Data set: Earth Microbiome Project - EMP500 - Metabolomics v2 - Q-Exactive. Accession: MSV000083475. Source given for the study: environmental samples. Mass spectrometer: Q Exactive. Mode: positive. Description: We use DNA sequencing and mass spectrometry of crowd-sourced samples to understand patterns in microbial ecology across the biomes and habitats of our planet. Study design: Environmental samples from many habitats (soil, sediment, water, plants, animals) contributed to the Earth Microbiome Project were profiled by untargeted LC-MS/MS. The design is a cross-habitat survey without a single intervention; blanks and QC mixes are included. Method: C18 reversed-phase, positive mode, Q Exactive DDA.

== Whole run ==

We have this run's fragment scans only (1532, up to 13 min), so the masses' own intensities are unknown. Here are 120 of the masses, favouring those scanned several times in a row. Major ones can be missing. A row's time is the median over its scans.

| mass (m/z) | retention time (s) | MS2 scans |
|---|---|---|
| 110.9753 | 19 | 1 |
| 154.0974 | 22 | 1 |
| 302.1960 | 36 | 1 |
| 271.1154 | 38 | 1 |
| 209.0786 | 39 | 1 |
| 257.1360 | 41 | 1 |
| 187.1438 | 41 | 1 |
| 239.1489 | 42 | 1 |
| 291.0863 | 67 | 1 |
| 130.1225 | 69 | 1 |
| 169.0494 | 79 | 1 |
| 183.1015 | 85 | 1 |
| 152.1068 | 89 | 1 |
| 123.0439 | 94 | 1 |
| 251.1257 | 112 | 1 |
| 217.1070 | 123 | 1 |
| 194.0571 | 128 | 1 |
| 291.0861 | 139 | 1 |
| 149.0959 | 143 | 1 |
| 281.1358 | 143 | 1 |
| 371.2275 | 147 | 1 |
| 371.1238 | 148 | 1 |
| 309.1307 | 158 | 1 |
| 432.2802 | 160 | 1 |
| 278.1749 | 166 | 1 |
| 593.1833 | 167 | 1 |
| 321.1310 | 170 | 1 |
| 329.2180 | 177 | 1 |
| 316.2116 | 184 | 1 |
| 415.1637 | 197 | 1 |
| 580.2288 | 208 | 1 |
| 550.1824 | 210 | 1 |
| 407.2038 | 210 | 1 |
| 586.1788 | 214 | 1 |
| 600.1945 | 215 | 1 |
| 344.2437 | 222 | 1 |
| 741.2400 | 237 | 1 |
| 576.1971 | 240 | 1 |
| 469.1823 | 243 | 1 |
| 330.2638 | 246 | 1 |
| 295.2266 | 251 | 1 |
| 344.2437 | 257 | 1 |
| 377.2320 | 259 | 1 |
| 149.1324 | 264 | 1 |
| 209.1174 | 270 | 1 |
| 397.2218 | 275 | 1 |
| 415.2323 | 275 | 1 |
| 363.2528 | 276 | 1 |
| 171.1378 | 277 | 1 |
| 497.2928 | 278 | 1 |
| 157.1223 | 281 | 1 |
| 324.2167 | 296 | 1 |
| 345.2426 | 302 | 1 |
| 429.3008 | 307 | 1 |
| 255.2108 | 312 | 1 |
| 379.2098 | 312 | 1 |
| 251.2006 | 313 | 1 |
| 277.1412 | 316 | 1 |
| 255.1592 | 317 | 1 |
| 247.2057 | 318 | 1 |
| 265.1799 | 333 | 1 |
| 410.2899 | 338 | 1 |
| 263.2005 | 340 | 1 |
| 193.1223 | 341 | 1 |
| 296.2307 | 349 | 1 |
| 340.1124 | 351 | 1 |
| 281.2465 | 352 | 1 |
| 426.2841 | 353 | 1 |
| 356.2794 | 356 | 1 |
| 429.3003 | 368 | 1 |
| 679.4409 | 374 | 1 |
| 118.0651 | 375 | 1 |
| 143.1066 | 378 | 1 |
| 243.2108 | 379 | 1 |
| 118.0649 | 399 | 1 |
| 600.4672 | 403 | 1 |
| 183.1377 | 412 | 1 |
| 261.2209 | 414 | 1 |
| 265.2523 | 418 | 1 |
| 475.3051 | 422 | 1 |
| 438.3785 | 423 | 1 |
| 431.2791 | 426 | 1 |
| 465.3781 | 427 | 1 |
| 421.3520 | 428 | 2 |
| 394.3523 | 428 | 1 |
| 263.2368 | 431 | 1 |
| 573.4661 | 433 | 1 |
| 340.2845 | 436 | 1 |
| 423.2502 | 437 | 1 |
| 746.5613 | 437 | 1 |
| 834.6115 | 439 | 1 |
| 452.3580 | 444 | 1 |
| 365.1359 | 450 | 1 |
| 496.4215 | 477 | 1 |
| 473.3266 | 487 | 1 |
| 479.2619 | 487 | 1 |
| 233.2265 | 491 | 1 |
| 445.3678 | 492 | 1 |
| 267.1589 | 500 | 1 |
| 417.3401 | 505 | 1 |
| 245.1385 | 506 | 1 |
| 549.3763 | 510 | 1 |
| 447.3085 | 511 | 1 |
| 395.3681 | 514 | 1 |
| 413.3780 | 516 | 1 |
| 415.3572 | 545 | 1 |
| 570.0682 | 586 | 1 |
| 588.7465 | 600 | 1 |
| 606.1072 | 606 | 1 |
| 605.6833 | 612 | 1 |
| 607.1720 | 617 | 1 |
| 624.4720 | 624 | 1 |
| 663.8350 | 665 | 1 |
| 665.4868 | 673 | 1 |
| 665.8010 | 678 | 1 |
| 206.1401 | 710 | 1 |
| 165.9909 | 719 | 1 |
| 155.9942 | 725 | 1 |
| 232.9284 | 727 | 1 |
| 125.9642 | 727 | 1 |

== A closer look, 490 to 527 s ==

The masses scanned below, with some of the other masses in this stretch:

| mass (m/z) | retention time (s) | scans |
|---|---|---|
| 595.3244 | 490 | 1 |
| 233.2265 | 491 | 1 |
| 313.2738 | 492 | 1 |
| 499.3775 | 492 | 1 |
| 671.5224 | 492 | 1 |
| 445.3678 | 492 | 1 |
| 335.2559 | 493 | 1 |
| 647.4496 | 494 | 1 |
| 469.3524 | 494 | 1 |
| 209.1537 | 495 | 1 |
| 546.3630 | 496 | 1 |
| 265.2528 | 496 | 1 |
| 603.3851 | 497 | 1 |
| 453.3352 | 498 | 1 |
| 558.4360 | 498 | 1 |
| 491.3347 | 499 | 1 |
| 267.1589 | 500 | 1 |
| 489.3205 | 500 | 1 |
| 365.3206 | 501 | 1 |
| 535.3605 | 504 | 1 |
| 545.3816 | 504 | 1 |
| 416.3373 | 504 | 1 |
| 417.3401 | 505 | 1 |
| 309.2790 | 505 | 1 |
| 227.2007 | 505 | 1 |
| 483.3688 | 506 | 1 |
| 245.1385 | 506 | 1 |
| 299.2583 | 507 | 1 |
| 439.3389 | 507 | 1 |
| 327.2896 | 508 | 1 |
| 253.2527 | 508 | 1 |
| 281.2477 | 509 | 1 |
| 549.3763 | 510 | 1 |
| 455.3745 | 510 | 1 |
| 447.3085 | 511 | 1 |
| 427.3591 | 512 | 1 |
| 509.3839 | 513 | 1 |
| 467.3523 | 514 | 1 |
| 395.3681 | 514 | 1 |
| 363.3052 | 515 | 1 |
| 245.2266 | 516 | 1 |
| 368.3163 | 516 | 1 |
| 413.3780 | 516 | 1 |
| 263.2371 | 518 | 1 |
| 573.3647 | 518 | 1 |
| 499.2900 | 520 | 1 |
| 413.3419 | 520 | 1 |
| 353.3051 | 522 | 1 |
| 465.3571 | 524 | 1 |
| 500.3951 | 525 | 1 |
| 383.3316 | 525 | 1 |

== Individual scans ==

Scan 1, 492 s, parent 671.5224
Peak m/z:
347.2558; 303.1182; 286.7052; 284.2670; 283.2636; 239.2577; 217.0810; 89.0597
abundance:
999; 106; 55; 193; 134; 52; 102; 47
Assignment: Tentatively the lipid FA 18:2;O ethyl ester (C20H36O3, [2M+Na]+). This ion alone may not settle the call.
Fragment ions: m/z 283.2636 C18H35O2+; m/z 347.2558 C20H36NaO3+

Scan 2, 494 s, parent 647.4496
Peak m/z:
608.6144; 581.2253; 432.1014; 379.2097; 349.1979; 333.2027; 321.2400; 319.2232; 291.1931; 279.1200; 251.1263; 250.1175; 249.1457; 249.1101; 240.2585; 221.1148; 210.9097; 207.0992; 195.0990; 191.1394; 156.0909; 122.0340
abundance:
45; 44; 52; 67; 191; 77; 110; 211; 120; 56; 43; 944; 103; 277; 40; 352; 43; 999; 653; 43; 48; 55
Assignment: Ion C36H64NaO8+, likely [M+Na]+ of C36H64O8; structure open. Likely class: Fatty Acyls.
Fragment ions: m/z 195.0990 C9H16NaO3+; m/z 207.0992 C10H16NaO3+; m/z 221.1148 C11H18NaO3+; m/z 249.1101 C12H18NaO4+; m/z 249.1457 C13H22NaO3+; m/z 251.1263 C12H20NaO4+; m/z 279.1200 C13H20NaO5+; m/z 291.1931 C16H28NaO3+; m/z 319.2232 C18H32NaO3+; m/z 321.2400 C18H34NaO3+; m/z 333.2027 C18H30NaO4+; m/z 349.1979 C18H30NaO5+; m/z 379.2097 C19H32NaO6+

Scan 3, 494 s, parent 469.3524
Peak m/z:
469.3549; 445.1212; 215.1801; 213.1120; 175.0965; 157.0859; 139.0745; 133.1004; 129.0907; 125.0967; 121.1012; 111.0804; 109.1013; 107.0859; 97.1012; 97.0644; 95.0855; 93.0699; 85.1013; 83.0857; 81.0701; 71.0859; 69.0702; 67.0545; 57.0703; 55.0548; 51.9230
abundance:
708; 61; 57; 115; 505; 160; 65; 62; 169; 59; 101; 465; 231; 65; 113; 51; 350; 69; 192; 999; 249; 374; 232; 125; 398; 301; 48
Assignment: Tentative composition C27H49O6+.
Fragment ions: m/z 55.0548 C4H7+; m/z 57.0703 C4H9+; m/z 67.0545 C5H7+; m/z 69.0702 C5H9+; m/z 71.0859 C5H11+; m/z 81.0701 C6H9+; m/z 83.0857 C6H11+; m/z 85.1013 C6H13+; m/z 93.0699 C7H9+; m/z 95.0855 C7H11+; m/z 97.0644 C6H9O+; m/z 97.1012 C7H13+; m/z 107.0859 C8H11+; m/z 109.1013 C8H13+; m/z 111.0804 C7H11O+; m/z 125.0967 C8H13O+; m/z 129.0907 C7H13O2+; m/z 133.1004 C10H13+; m/z 139.0745 C8H11O2+; m/z 157.0859 C8H13O3+; m/z 175.0965 C8H15O4+; m/z 213.1120 C11H17O4+; m/z 215.1801 C16H23+; m/z 469.3549 precursor

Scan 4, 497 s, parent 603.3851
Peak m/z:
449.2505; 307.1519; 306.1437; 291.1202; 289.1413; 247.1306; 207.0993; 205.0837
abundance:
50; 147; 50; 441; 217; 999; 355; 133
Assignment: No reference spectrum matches. Ranked ion formulas (unconfirmed): C33H56NaO8+, score 0.26.

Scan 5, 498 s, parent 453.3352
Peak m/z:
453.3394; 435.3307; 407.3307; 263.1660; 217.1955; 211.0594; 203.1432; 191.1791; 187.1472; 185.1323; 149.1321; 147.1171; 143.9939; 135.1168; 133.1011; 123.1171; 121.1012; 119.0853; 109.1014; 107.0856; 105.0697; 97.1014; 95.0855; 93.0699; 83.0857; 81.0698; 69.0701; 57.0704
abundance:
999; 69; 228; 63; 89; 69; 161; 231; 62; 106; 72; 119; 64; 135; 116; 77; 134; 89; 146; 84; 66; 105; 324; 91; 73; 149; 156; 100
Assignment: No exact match. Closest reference: Ursolic acid, CC1CCC2(C(=O)O)CCC3(C)C(=CCC4C5(C)CCC(O)C(C)(C)C5CCC43C)C2C1C ([M+H]+ 457.3676), shifted by -4.0313 (-H4). That gives C30H44O3 ([M+H]+). The formula is firmer than the structure.
Fragment ions: m/z 57.0704 C4H9+; m/z 69.0701 C5H9+; m/z 81.0698 C6H9+; m/z 83.0857 C6H11+; m/z 93.0699 C7H9+; m/z 95.0855 C7H11+; m/z 97.1014 C7H13+; m/z 105.0697 C8H9+; m/z 107.0856 C8H11+; m/z 109.1014 C8H13+; m/z 119.0853 C9H11+; m/z 123.1171 C9H15+; m/z 133.1011 C10H13+; m/z 135.1168 C10H15+; m/z 147.1171 C11H15+; m/z 149.1321 C11H17+; m/z 185.1323 C14H17+; m/z 187.1472 C14H19+; m/z 191.1791 C14H23+; m/z 203.1432 C14H19O+; m/z 217.1955 C16H25+; m/z 407.3307 C29H43O+ (loss of CH2O2); m/z 453.3394 precursor

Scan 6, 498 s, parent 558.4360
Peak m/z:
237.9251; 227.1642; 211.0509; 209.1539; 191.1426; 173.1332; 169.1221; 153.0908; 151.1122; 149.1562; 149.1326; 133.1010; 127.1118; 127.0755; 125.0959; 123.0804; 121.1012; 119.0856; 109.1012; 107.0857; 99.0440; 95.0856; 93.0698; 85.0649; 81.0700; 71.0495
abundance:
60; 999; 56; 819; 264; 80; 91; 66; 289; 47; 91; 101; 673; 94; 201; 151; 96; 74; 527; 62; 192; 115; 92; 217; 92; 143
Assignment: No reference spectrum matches. Ranked ion formulas (unconfirmed): C31H60NO7+, score 0.89. Under C31H60NO7+: fragments: 227.1642 C13H23O3+, 209.1539 C13H21O2+, 191.1426 C13H19O+, 173.1332 C13H17+, 169.1221 C10H17O2+, 153.0908 C9H13O2+, 151.1122 C10H15O+, 149.1326 C11H17+, 133.1010 C10H13+, 127.1118 C8H15O+, 127.0755 C7H11O2+, 125.0959 C8H13O+, 123.0804 C8H11O+, 119.0856 C9H11+, 109.1012 C8H13+, 107.0857 C8H11+, 99.0440 C5H7O2+, 95.0856 C7H11+, 93.0698 C7H9+, 85.0649 C5H9O+, 81.0700 C6H9+, 71.0495 C4H7O+.

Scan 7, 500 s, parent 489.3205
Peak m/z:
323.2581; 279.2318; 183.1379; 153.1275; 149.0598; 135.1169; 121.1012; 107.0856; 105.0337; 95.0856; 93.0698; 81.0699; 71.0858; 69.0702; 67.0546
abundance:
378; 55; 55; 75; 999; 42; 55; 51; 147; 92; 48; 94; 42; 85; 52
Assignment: Tentative composition C29H45O6+.
Fragment ions: m/z 67.0546 C5H7+; m/z 69.0702 C5H9+; m/z 71.0858 C5H11+; m/z 81.0699 C6H9+; m/z 93.0698 C7H9+; m/z 95.0856 C7H11+; m/z 105.0337 C7H5O+; m/z 107.0856 C8H11+; m/z 135.1169 C10H15+; m/z 149.0598 C9H9O2+; m/z 153.1275 C10H17O+; m/z 183.1379 C11H19O2+; m/z 279.2318 C18H31O2+; m/z 323.2581 C20H35O3+ (loss of C9H10O3)

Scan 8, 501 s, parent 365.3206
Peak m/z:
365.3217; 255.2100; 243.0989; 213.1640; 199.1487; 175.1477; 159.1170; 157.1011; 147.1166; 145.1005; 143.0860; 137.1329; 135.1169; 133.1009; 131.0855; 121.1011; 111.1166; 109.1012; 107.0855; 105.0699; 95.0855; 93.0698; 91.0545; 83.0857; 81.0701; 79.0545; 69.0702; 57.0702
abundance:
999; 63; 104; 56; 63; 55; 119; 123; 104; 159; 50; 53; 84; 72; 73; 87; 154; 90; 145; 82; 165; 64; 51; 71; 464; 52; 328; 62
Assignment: Composition C27H41+; not identified further.
Fragment ions: m/z 57.0702 C4H9+; m/z 69.0702 C5H9+; m/z 79.0545 C6H7+; m/z 81.0701 C6H9+; m/z 83.0857 C6H11+; m/z 91.0545 C7H7+; m/z 93.0698 C7H9+; m/z 95.0855 C7H11+; m/z 105.0699 C8H9+; m/z 107.0855 C8H11+; m/z 109.1012 C8H13+; m/z 111.1166 C8H15+; m/z 131.0855 C10H11+; m/z 133.1009 C10H13+; m/z 135.1169 C10H15+; m/z 137.1329 C10H17+; m/z 143.0860 C11H11+; m/z 145.1005 C11H13+; m/z 147.1166 C11H15+; m/z 157.1011 C12H13+; m/z 159.1170 C12H15+; m/z 175.1477 C13H19+ (loss of C14H22); m/z 199.1487 C15H19+ (loss of C12H22); m/z 213.1640 C16H21+ (loss of C11H20); m/z 255.2100 C19H27+ (loss of C8H14); m/z 365.3217 precursor

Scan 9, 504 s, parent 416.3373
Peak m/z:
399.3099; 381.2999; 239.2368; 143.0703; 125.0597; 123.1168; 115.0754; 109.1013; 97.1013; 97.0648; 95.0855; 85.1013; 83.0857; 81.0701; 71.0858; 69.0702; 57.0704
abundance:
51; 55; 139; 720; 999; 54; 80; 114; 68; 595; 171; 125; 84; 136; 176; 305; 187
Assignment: Composition C23H46NO5+; not identified further.
Fragment ions: m/z 57.0704 C4H9+; m/z 69.0702 C5H9+; m/z 71.0858 C5H11+; m/z 81.0701 C6H9+; m/z 83.0857 C6H11+; m/z 85.1013 C6H13+; m/z 95.0855 C7H11+; m/z 97.0648 C6H9O+; m/z 97.1013 C7H13+; m/z 109.1013 C8H13+; m/z 115.0754 C6H11O2+; m/z 123.1168 C9H15+; m/z 125.0597 C7H9O2+; m/z 143.0703 C7H11O3+; m/z 239.2368 C16H31O+ (loss of C7H15NO4); m/z 381.2999 C23H41O4+ (loss of H2O + NH3); m/z 399.3099 C23H43O5+ (loss of NH3)

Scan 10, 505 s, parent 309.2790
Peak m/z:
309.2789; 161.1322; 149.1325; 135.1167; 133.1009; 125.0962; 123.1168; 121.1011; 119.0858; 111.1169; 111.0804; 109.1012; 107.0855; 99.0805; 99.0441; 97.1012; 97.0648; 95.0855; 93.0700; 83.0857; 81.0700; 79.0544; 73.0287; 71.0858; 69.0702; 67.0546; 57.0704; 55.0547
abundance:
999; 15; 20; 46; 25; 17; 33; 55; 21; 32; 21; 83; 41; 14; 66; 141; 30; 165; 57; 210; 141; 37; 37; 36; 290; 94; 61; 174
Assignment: Composition C20H37O2+; not identified further.
Fragment ions: m/z 55.0547 C4H7+; m/z 57.0704 C4H9+; m/z 67.0546 C5H7+; m/z 69.0702 C5H9+; m/z 71.0858 C5H11+; m/z 73.0287 C3H5O2+; m/z 79.0544 C6H7+; m/z 81.0700 C6H9+; m/z 83.0857 C6H11+; m/z 93.0700 C7H9+; m/z 95.0855 C7H11+; m/z 97.0648 C6H9O+; m/z 97.1012 C7H13+; m/z 99.0441 C5H7O2+; m/z 99.0805 C6H11O+; m/z 107.0855 C8H11+; m/z 109.1012 C8H13+; m/z 111.0804 C7H11O+ (loss of C13H26O); m/z 111.1169 C8H15+ (loss of C12H22O2); m/z 119.0858 C9H11+; m/z 123.1168 C9H15+ (loss of C11H22O2); m/z 125.0962 C8H13O+ (loss of C12H24O); m/z 133.1009 C10H13+; m/z 135.1167 C10H15+ (loss of C10H22O2); m/z 149.1325 C11H17+ (loss of C9H20O2); m/z 161.1322 C12H17+; m/z 309.2789 precursor

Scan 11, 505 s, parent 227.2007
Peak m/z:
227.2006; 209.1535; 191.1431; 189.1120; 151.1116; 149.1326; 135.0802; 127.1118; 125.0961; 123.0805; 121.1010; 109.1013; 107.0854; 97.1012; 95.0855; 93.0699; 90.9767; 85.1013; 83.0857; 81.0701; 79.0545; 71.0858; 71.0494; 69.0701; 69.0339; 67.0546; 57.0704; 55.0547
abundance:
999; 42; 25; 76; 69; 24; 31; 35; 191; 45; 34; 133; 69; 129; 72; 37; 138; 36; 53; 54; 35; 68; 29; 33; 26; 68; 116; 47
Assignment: Composition C14H27O2+; not identified further.
Fragment ions: m/z 55.0547 C4H7+ (loss of C10H20O2); m/z 57.0704 C4H9+ (loss of C10H18O2); m/z 67.0546 C5H7+ (loss of C9H20O2); m/z 69.0339 C4H5O+ (loss of C10H22O); m/z 69.0701 C5H9+ (loss of C9H18O2); m/z 71.0494 C4H7O+ (loss of C10H20O); m/z 71.0858 C5H11+ (loss of C9H16O2); m/z 79.0545 C6H7+; m/z 81.0701 C6H9+ (loss of C8H18O2); m/z 83.0857 C6H11+ (loss of C8H16O2); m/z 85.1013 C6H13+ (loss of C8H14O2); m/z 93.0699 C7H9+; m/z 95.0855 C7H11+ (loss of C7H16O2); m/z 97.1012 C7H13+ (loss of C7H14O2); m/z 107.0854 C8H11+; m/z 109.1013 C8H13+ (loss of C6H14O2); m/z 123.0805 C8H11O+; m/z 125.0961 C8H13O+ (loss of C6H14O); m/z 127.1118 C8H15O+ (loss of C6H12O); m/z 149.1326 C11H17+; m/z 227.2006 precursor

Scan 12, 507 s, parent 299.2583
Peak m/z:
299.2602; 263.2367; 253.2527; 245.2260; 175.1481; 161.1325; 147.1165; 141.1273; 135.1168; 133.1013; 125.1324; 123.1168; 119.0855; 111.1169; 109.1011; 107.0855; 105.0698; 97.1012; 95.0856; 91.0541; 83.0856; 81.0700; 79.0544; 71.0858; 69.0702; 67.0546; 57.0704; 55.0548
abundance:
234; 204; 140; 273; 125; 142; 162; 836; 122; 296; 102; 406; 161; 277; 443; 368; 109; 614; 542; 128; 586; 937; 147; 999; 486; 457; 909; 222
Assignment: Composition C18H35O3+; not identified further.
Fragment ions: m/z 55.0548 C4H7+; m/z 57.0704 C4H9+; m/z 67.0546 C5H7+; m/z 69.0702 C5H9+; m/z 71.0858 C5H11+; m/z 79.0544 C6H7+; m/z 81.0700 C6H9+; m/z 83.0856 C6H11+; m/z 91.0541 C7H7+; m/z 95.0856 C7H11+; m/z 97.1012 C7H13+; m/z 105.0698 C8H9+; m/z 107.0855 C8H11+; m/z 109.1011 C8H13+ (loss of C10H22O3); m/z 111.1169 C8H15+ (loss of C10H20O3); m/z 119.0855 C9H11+; m/z 123.1168 C9H15+ (loss of C9H20O3); m/z 125.1324 C9H17+ (loss of C9H18O3); m/z 133.1013 C10H13+; m/z 135.1168 C10H15+; m/z 141.1273 C9H17O+ (loss of C9H18O2); m/z 147.1165 C11H15+; m/z 161.1325 C12H17+; m/z 245.2260 C18H29+ (loss of 3 H2O); m/z 253.2527 C17H33O+ (loss of CH2O2); m/z 263.2367 C18H31O+ (loss of 2 H2O); m/z 299.2602 precursor

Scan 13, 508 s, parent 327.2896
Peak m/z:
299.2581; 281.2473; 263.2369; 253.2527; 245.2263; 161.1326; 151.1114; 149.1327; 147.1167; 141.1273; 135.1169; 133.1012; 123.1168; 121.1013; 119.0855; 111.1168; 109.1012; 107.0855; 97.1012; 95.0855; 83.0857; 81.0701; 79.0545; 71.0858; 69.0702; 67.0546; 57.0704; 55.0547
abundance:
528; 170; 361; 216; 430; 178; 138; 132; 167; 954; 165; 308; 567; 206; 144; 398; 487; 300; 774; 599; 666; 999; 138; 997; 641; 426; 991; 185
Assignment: Composition C20H39O3+; not identified further.
Fragment ions: m/z 55.0547 C4H7+; m/z 57.0704 C4H9+; m/z 67.0546 C5H7+; m/z 69.0702 C5H9+; m/z 71.0858 C5H11+; m/z 79.0545 C6H7+; m/z 81.0701 C6H9+; m/z 83.0857 C6H11+; m/z 95.0855 C7H11+; m/z 97.1012 C7H13+; m/z 107.0855 C8H11+; m/z 109.1012 C8H13+; m/z 111.1168 C8H15+; m/z 119.0855 C9H11+; m/z 123.1168 C9H15+; m/z 133.1012 C10H13+; m/z 135.1169 C10H15+; m/z 141.1273 C9H17O+ (loss of C11H22O2); m/z 147.1167 C11H15+; m/z 149.1327 C11H17+; m/z 151.1114 C10H15O+; m/z 161.1326 C12H17+; m/z 245.2263 C18H29+; m/z 253.2527 C17H33O+ (loss of C3H6O2); m/z 263.2369 C18H31O+; m/z 281.2473 C18H33O2+ (loss of C2H6O); m/z 299.2581 C18H35O3+ (loss of C2H4)

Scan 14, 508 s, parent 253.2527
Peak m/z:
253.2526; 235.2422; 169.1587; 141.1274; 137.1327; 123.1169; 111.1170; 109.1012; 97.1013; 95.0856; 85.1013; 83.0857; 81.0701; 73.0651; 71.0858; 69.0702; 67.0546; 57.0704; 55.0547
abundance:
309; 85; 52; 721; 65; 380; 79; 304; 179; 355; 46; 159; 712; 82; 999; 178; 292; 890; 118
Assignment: Composition C17H33O+; not identified further.
Fragment ions: m/z 55.0547 C4H7+ (loss of C13H26O); m/z 57.0704 C4H9+ (loss of C13H24O); m/z 67.0546 C5H7+ (loss of C12H26O); m/z 69.0702 C5H9+ (loss of C12H24O); m/z 71.0858 C5H11+ (loss of C12H22O); m/z 73.0651 C4H9O+ (loss of C13H24); m/z 81.0701 C6H9+ (loss of C11H24O); m/z 83.0857 C6H11+ (loss of C11H22O); m/z 85.1013 C6H13+ (loss of C11H20O); m/z 95.0856 C7H11+ (loss of C10H22O); m/z 97.1013 C7H13+ (loss of C10H20O); m/z 109.1012 C8H13+ (loss of C9H20O); m/z 111.1170 C8H15+ (loss of C9H18O); m/z 123.1169 C9H15+ (loss of C8H18O); m/z 137.1327 C10H17+ (loss of C7H16O); m/z 141.1274 C9H17O+ (loss of C8H16); m/z 169.1587 C11H21O+ (loss of C6H12); m/z 235.2422 C17H31+ (loss of H2O); m/z 253.2526 precursor

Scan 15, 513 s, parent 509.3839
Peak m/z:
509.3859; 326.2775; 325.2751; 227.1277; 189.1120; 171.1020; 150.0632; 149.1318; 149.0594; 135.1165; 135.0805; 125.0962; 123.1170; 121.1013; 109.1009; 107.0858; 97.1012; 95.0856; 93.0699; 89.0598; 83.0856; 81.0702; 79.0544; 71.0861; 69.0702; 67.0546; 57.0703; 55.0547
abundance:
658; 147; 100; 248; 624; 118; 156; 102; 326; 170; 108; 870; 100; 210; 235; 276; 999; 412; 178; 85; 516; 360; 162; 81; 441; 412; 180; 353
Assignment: Tentative composition C30H53O6+.
Fragment ions: m/z 55.0547 C4H7+; m/z 57.0703 C4H9+; m/z 67.0546 C5H7+; m/z 69.0702 C5H9+; m/z 71.0861 C5H11+; m/z 79.0544 C6H7+; m/z 81.0702 C6H9+; m/z 83.0856 C6H11+; m/z 93.0699 C7H9+; m/z 95.0856 C7H11+; m/z 97.1012 C7H13+; m/z 107.0858 C8H11+; m/z 109.1009 C8H13+; m/z 123.1170 C9H15+; m/z 125.0962 C8H13O+; m/z 135.0805 C9H11O+; m/z 135.1165 C10H15+; m/z 149.0594 C9H9O2+; m/z 149.1318 C11H17+; m/z 171.1020 C9H15O3+; m/z 189.1120 C9H17O4+; m/z 227.1277 C12H19O4+; m/z 509.3859 precursor

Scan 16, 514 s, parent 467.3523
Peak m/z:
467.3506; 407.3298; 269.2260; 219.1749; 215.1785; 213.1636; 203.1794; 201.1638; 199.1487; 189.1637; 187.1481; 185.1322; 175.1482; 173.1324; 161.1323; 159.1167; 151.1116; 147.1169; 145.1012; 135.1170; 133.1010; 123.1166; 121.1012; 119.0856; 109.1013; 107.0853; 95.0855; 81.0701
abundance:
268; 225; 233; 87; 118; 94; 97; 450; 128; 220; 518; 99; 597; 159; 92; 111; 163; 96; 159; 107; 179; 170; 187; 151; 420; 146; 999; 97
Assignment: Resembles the [M+H-H2O]+ spectrum of methyl betulonate (C=C(C)C1CCC2(C(=O)OC)CCC3(C)C(CCC4C5(C)CCC(=O)C(C)(C)C5CCC43C)C12, m/z 451.3571); the precursor differs by +O. That gives C31H47O3+. Suggests an extra oxygen (hydroxylated or oxidized form). The formula is firmer than the structure.
Fragment ions: m/z 81.0701 C6H9+; m/z 95.0855 C7H11+; m/z 107.0853 C8H11+; m/z 109.1013 C8H13+; m/z 119.0856 C9H11+; m/z 123.1166 C9H15+; m/z 133.1010 C10H13+; m/z 135.1170 C10H15+; m/z 145.1012 C11H13+; m/z 147.1169 C11H15+; m/z 151.1116 C10H15O+; m/z 159.1167 C12H15+; m/z 161.1323 C12H17+; m/z 173.1324 C13H17+; m/z 175.1482 C13H19+; m/z 185.1322 C14H17+; m/z 187.1481 C14H19+; m/z 189.1637 C14H21+; m/z 199.1487 C15H19+; m/z 201.1638 C15H21+; m/z 203.1794 C15H23+; m/z 213.1636 C16H21+; m/z 215.1785 C16H23+; m/z 219.1749 C15H23O+; m/z 407.3298 C29H43O+ (loss of C2H4O2); m/z 467.3506 precursor

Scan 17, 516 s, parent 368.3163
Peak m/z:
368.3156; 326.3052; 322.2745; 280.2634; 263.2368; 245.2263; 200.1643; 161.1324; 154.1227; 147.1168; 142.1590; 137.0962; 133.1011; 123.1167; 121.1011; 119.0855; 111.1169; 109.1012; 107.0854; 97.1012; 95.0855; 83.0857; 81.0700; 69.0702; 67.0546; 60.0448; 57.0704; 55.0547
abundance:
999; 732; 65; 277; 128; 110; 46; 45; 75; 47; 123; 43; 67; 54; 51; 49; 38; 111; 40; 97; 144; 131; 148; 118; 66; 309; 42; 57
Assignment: Tentative composition C22H42NO3+.
Fragment ions: m/z 55.0547 C4H7+; m/z 57.0704 C4H9+; m/z 60.0448 C2H6NO+; m/z 67.0546 C5H7+; m/z 69.0702 C5H9+; m/z 81.0700 C6H9+; m/z 83.0857 C6H11+; m/z 95.0855 C7H11+; m/z 97.1012 C7H13+; m/z 107.0854 C8H11+; m/z 109.1012 C8H13+; m/z 111.1169 C8H15+; m/z 119.0855 C9H11+; m/z 123.1167 C9H15+; m/z 133.1011 C10H13+; m/z 137.0962 C9H13O+; m/z 142.1590 C9H20N+; m/z 147.1168 C11H15+; m/z 154.1227 C9H16NO+; m/z 161.1324 C12H17+; m/z 200.1643 C11H22NO2+ (loss of C11H20O); m/z 263.2368 C18H31O+ (loss of C4H11NO2); m/z 280.2634 C18H34NO+ (loss of C4H8O2); m/z 322.2745 C20H36NO2+ (loss of C2H6O); m/z 326.3052 C20H40NO2+ (loss of C2H2O); m/z 368.3156 precursor

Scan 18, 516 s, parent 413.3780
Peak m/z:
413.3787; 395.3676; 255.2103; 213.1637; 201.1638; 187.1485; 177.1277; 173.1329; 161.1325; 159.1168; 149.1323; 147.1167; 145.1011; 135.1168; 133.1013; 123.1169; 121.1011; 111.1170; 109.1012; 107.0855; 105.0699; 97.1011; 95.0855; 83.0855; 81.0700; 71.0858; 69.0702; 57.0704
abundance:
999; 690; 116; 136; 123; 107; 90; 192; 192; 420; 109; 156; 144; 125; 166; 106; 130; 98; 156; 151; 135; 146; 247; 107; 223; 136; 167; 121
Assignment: Composition C29H49O+; not identified further. Likely class: Steroids and steroid derivatives.
Fragment ions: m/z 57.0704 C4H9+; m/z 69.0702 C5H9+; m/z 71.0858 C5H11+; m/z 81.0700 C6H9+; m/z 83.0855 C6H11+; m/z 95.0855 C7H11+; m/z 97.1011 C7H13+; m/z 105.0699 C8H9+; m/z 107.0855 C8H11+; m/z 109.1012 C8H13+; m/z 111.1170 C8H15+; m/z 123.1169 C9H15+; m/z 133.1013 C10H13+; m/z 135.1168 C10H15+; m/z 145.1011 C11H13+; m/z 147.1167 C11H15+; m/z 149.1323 C11H17+; m/z 159.1168 C12H15+; m/z 161.1325 C12H17+; m/z 173.1329 C13H17+; m/z 177.1277 C12H17O+; m/z 187.1485 C14H19+; m/z 201.1638 C15H21+; m/z 213.1637 C16H21+; m/z 255.2103 C19H27+ (loss of C10H22O); m/z 395.3676 C29H47+ (loss of H2O); m/z 413.3787 precursor

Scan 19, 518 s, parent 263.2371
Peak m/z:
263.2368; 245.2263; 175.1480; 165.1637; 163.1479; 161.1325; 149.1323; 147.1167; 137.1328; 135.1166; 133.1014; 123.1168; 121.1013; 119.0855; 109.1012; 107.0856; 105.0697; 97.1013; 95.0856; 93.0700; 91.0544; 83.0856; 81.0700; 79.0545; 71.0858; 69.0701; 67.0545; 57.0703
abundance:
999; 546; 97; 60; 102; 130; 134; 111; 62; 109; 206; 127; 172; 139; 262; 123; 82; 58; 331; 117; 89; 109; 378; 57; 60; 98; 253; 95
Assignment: Composition C18H31O+; not identified further.
Fragment ions: m/z 57.0703 C4H9+; m/z 67.0545 C5H7+ (loss of C13H24O); m/z 69.0701 C5H9+ (loss of C13H22O); m/z 71.0858 C5H11+ (loss of C13H20O); m/z 79.0545 C6H7+ (loss of C12H24O); m/z 81.0700 C6H9+ (loss of C12H22O); m/z 83.0856 C6H11+ (loss of C12H20O); m/z 91.0544 C7H7+ (loss of C11H24O); m/z 93.0700 C7H9+ (loss of C11H22O); m/z 95.0856 C7H11+ (loss of C11H20O); m/z 97.1013 C7H13+ (loss of C11H18O); m/z 105.0697 C8H9+ (loss of C10H22O); m/z 107.0856 C8H11+ (loss of C10H20O); m/z 109.1012 C8H13+ (loss of C10H18O); m/z 119.0855 C9H11+ (loss of C9H20O); m/z 123.1168 C9H15+ (loss of C9H16O); m/z 133.1014 C10H13+ (loss of C8H18O); m/z 135.1166 C10H15+ (loss of C8H16O); m/z 137.1328 C10H17+ (loss of C8H14O); m/z 147.1167 C11H15+ (loss of C7H16O); m/z 149.1323 C11H17+ (loss of C7H14O); m/z 161.1325 C12H17+ (loss of C6H14O); m/z 163.1479 C12H19+ (loss of C6H12O); m/z 165.1637 C12H21+ (loss of C6H10O); m/z 175.1480 C13H19+ (loss of C5H12O); m/z 245.2263 C18H29+ (loss of H2O); m/z 263.2368 precursor

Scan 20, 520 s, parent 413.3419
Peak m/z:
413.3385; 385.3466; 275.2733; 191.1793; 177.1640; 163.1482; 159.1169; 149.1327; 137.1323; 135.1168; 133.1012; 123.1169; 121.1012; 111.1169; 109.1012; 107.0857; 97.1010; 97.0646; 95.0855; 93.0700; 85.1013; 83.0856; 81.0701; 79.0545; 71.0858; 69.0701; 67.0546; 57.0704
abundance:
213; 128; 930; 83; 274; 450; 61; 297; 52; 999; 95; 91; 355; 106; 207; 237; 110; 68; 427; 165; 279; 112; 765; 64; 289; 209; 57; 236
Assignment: Composition C28H45O2+; not identified further.
Fragment ions: m/z 57.0704 C4H9+; m/z 67.0546 C5H7+; m/z 69.0701 C5H9+; m/z 71.0858 C5H11+; m/z 79.0545 C6H7+; m/z 81.0701 C6H9+; m/z 83.0856 C6H11+; m/z 85.1013 C6H13+; m/z 93.0700 C7H9+; m/z 95.0855 C7H11+; m/z 97.0646 C6H9O+; m/z 97.1010 C7H13+; m/z 107.0857 C8H11+; m/z 109.1012 C8H13+; m/z 111.1169 C8H15+; m/z 123.1169 C9H15+; m/z 133.1012 C10H13+; m/z 135.1168 C10H15+; m/z 137.1323 C10H17+; m/z 149.1327 C11H17+; m/z 159.1169 C12H15+; m/z 163.1482 C12H19+; m/z 177.1640 C13H21+; m/z 191.1793 C14H23+; m/z 275.2733 C20H35+ (loss of C8H10O2); m/z 385.3466 C27H45O+ (loss of CO); m/z 413.3385 precursor

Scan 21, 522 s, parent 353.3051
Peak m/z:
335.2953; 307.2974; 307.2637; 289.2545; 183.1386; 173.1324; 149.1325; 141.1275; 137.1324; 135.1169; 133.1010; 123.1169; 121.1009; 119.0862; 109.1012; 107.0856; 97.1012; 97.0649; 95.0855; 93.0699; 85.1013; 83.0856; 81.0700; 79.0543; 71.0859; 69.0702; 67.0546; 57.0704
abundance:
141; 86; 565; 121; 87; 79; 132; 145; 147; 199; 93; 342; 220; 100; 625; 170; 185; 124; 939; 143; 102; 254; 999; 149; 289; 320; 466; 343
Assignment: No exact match. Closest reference: FA 18:1 ([M+H]+ 283.2632), shifted by +70.0419 (+C4H6O). Likely C22H40O3, observed as [M+H]+. The link is tentative.
Fragment ions: m/z 57.0704 C4H9+; m/z 67.0546 C5H7+; m/z 69.0702 C5H9+; m/z 71.0859 C5H11+; m/z 79.0543 C6H7+; m/z 81.0700 C6H9+; m/z 83.0856 C6H11+; m/z 85.1013 C6H13+; m/z 93.0699 C7H9+; m/z 95.0855 C7H11+; m/z 97.0649 C6H9O+; m/z 97.1012 C7H13+; m/z 107.0856 C8H11+; m/z 109.1012 C8H13+; m/z 119.0862 C9H11+; m/z 123.1169 C9H15+; m/z 133.1010 C10H13+; m/z 135.1169 C10H15+; m/z 137.1324 C10H17+; m/z 141.1275 C9H17O+; m/z 149.1325 C11H17+; m/z 183.1386 C11H19O2+ (loss of C11H22O); m/z 335.2953 C22H39O2+ (loss of H2O)

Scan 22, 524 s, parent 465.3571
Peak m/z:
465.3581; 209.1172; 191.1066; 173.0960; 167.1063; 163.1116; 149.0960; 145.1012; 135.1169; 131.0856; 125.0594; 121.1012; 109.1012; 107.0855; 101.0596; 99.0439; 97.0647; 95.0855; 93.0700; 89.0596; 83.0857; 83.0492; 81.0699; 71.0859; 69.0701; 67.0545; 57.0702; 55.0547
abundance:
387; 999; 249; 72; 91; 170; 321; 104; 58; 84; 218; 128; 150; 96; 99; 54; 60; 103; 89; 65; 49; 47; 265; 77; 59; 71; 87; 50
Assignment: Tentative composition C28H49O5+. This ion alone may not settle the call.
Fragment ions: m/z 55.0547 C4H7+; m/z 57.0702 C4H9+; m/z 67.0545 C5H7+; m/z 69.0701 C5H9+; m/z 71.0859 C5H11+; m/z 81.0699 C6H9+; m/z 83.0492 C5H7O+; m/z 83.0857 C6H11+; m/z 93.0700 C7H9+; m/z 95.0855 C7H11+; m/z 97.0647 C6H9O+; m/z 99.0439 C5H7O2+; m/z 101.0596 C5H9O2+; m/z 107.0855 C8H11+; m/z 109.1012 C8H13+; m/z 125.0594 C7H9O2+; m/z 131.0856 C10H11+; m/z 135.1169 C10H15+; m/z 145.1012 C11H13+; m/z 149.0960 C10H13O+; m/z 163.1116 C11H15O+; m/z 167.1063 C10H15O2+; m/z 173.0960 C12H13O+; m/z 191.1066 C12H15O2+; m/z 209.1172 C12H17O3+; m/z 465.3581 precursor

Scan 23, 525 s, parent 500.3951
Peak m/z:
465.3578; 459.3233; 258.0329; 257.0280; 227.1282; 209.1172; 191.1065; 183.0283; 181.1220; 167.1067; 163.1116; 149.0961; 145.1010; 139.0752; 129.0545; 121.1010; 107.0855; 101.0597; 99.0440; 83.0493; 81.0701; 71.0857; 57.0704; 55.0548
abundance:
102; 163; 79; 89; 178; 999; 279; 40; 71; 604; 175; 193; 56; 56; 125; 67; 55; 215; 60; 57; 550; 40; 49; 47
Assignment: Ion C28H54NO6+, likely [M+NH4]+ of C28H50O6; structure open.
Fragment ions: m/z 55.0548 C4H7+; m/z 57.0704 C4H9+; m/z 71.0857 C5H11+; m/z 81.0701 C6H9+; m/z 83.0493 C5H7O+; m/z 99.0440 C5H7O2+; m/z 101.0597 C5H9O2+; m/z 107.0855 C8H11+; m/z 129.0545 C6H9O3+; m/z 139.0752 C8H11O2+; m/z 145.1010 C11H13+; m/z 149.0961 C10H13O+; m/z 163.1116 C11H15O+; m/z 167.1067 C10H15O2+; m/z 181.1220 C11H17O2+; m/z 183.0283 C8H7O5+; m/z 191.1065 C12H15O2+; m/z 209.1172 C12H17O3+; m/z 227.1282 C12H19O4+; m/z 465.3578 C28H49O5+ (loss of H2O + NH3)

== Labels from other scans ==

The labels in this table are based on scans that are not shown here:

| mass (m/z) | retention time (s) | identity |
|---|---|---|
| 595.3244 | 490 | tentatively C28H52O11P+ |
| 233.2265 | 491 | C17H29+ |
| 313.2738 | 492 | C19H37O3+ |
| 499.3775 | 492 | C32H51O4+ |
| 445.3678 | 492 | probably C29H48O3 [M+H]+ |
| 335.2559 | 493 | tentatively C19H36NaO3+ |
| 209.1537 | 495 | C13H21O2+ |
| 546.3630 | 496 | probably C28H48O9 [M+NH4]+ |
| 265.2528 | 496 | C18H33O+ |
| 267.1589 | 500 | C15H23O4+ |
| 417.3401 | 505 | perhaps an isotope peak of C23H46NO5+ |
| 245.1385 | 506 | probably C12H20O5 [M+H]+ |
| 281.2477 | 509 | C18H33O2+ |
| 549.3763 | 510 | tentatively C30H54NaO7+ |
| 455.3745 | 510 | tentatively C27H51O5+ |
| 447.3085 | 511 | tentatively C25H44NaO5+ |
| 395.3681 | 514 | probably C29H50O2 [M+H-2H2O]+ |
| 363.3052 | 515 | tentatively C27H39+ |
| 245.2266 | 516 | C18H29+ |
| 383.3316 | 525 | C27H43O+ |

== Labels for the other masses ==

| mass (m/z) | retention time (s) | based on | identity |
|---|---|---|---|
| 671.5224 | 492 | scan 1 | tentatively FA 18:2;O ethyl ester, C20H36O3 [2M+Na]+ |
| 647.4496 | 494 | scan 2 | probably C36H64O8 [M+Na]+ |
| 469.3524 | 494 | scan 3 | tentatively C27H49O6+ |
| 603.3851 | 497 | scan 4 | unknown |
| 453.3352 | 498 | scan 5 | probably C30H44O3 [M+H]+ |
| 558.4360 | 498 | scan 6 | unknown |
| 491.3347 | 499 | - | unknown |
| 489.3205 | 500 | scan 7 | tentatively C29H45O6+ |
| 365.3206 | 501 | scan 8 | C27H41+ |
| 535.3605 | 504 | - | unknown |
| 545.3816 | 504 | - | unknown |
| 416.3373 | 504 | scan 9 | C23H46NO5+ |
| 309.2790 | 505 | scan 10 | C20H37O2+ |
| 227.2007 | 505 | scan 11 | C14H27O2+ |
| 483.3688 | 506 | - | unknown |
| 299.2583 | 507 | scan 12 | C18H35O3+ |
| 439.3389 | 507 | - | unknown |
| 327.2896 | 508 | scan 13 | C20H39O3+ |
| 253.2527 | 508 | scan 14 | C17H33O+ |
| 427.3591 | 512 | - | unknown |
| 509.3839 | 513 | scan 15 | tentatively C30H53O6+ |
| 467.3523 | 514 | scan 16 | C31H47O3+ |
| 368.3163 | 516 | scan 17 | tentatively C22H42NO3+ |
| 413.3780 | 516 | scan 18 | C29H49O+ |
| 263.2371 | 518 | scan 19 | C18H31O+ |
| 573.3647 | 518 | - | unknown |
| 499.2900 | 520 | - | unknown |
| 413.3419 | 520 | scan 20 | C28H45O2+ |
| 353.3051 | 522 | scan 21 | probably C22H40O3 [M+H]+ |
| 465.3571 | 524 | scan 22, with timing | probably [M+H-H2O]+ of the molecule that gives 500.3951 (C28H50O6) |
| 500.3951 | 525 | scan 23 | probably C28H50O6 [M+NH4]+ |

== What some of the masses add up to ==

- At 525 s, 2 masses probably come from one molecule, C28H50O6: 500.3951 [M+NH4]+ and 465.3571 [M+H-H2O]+.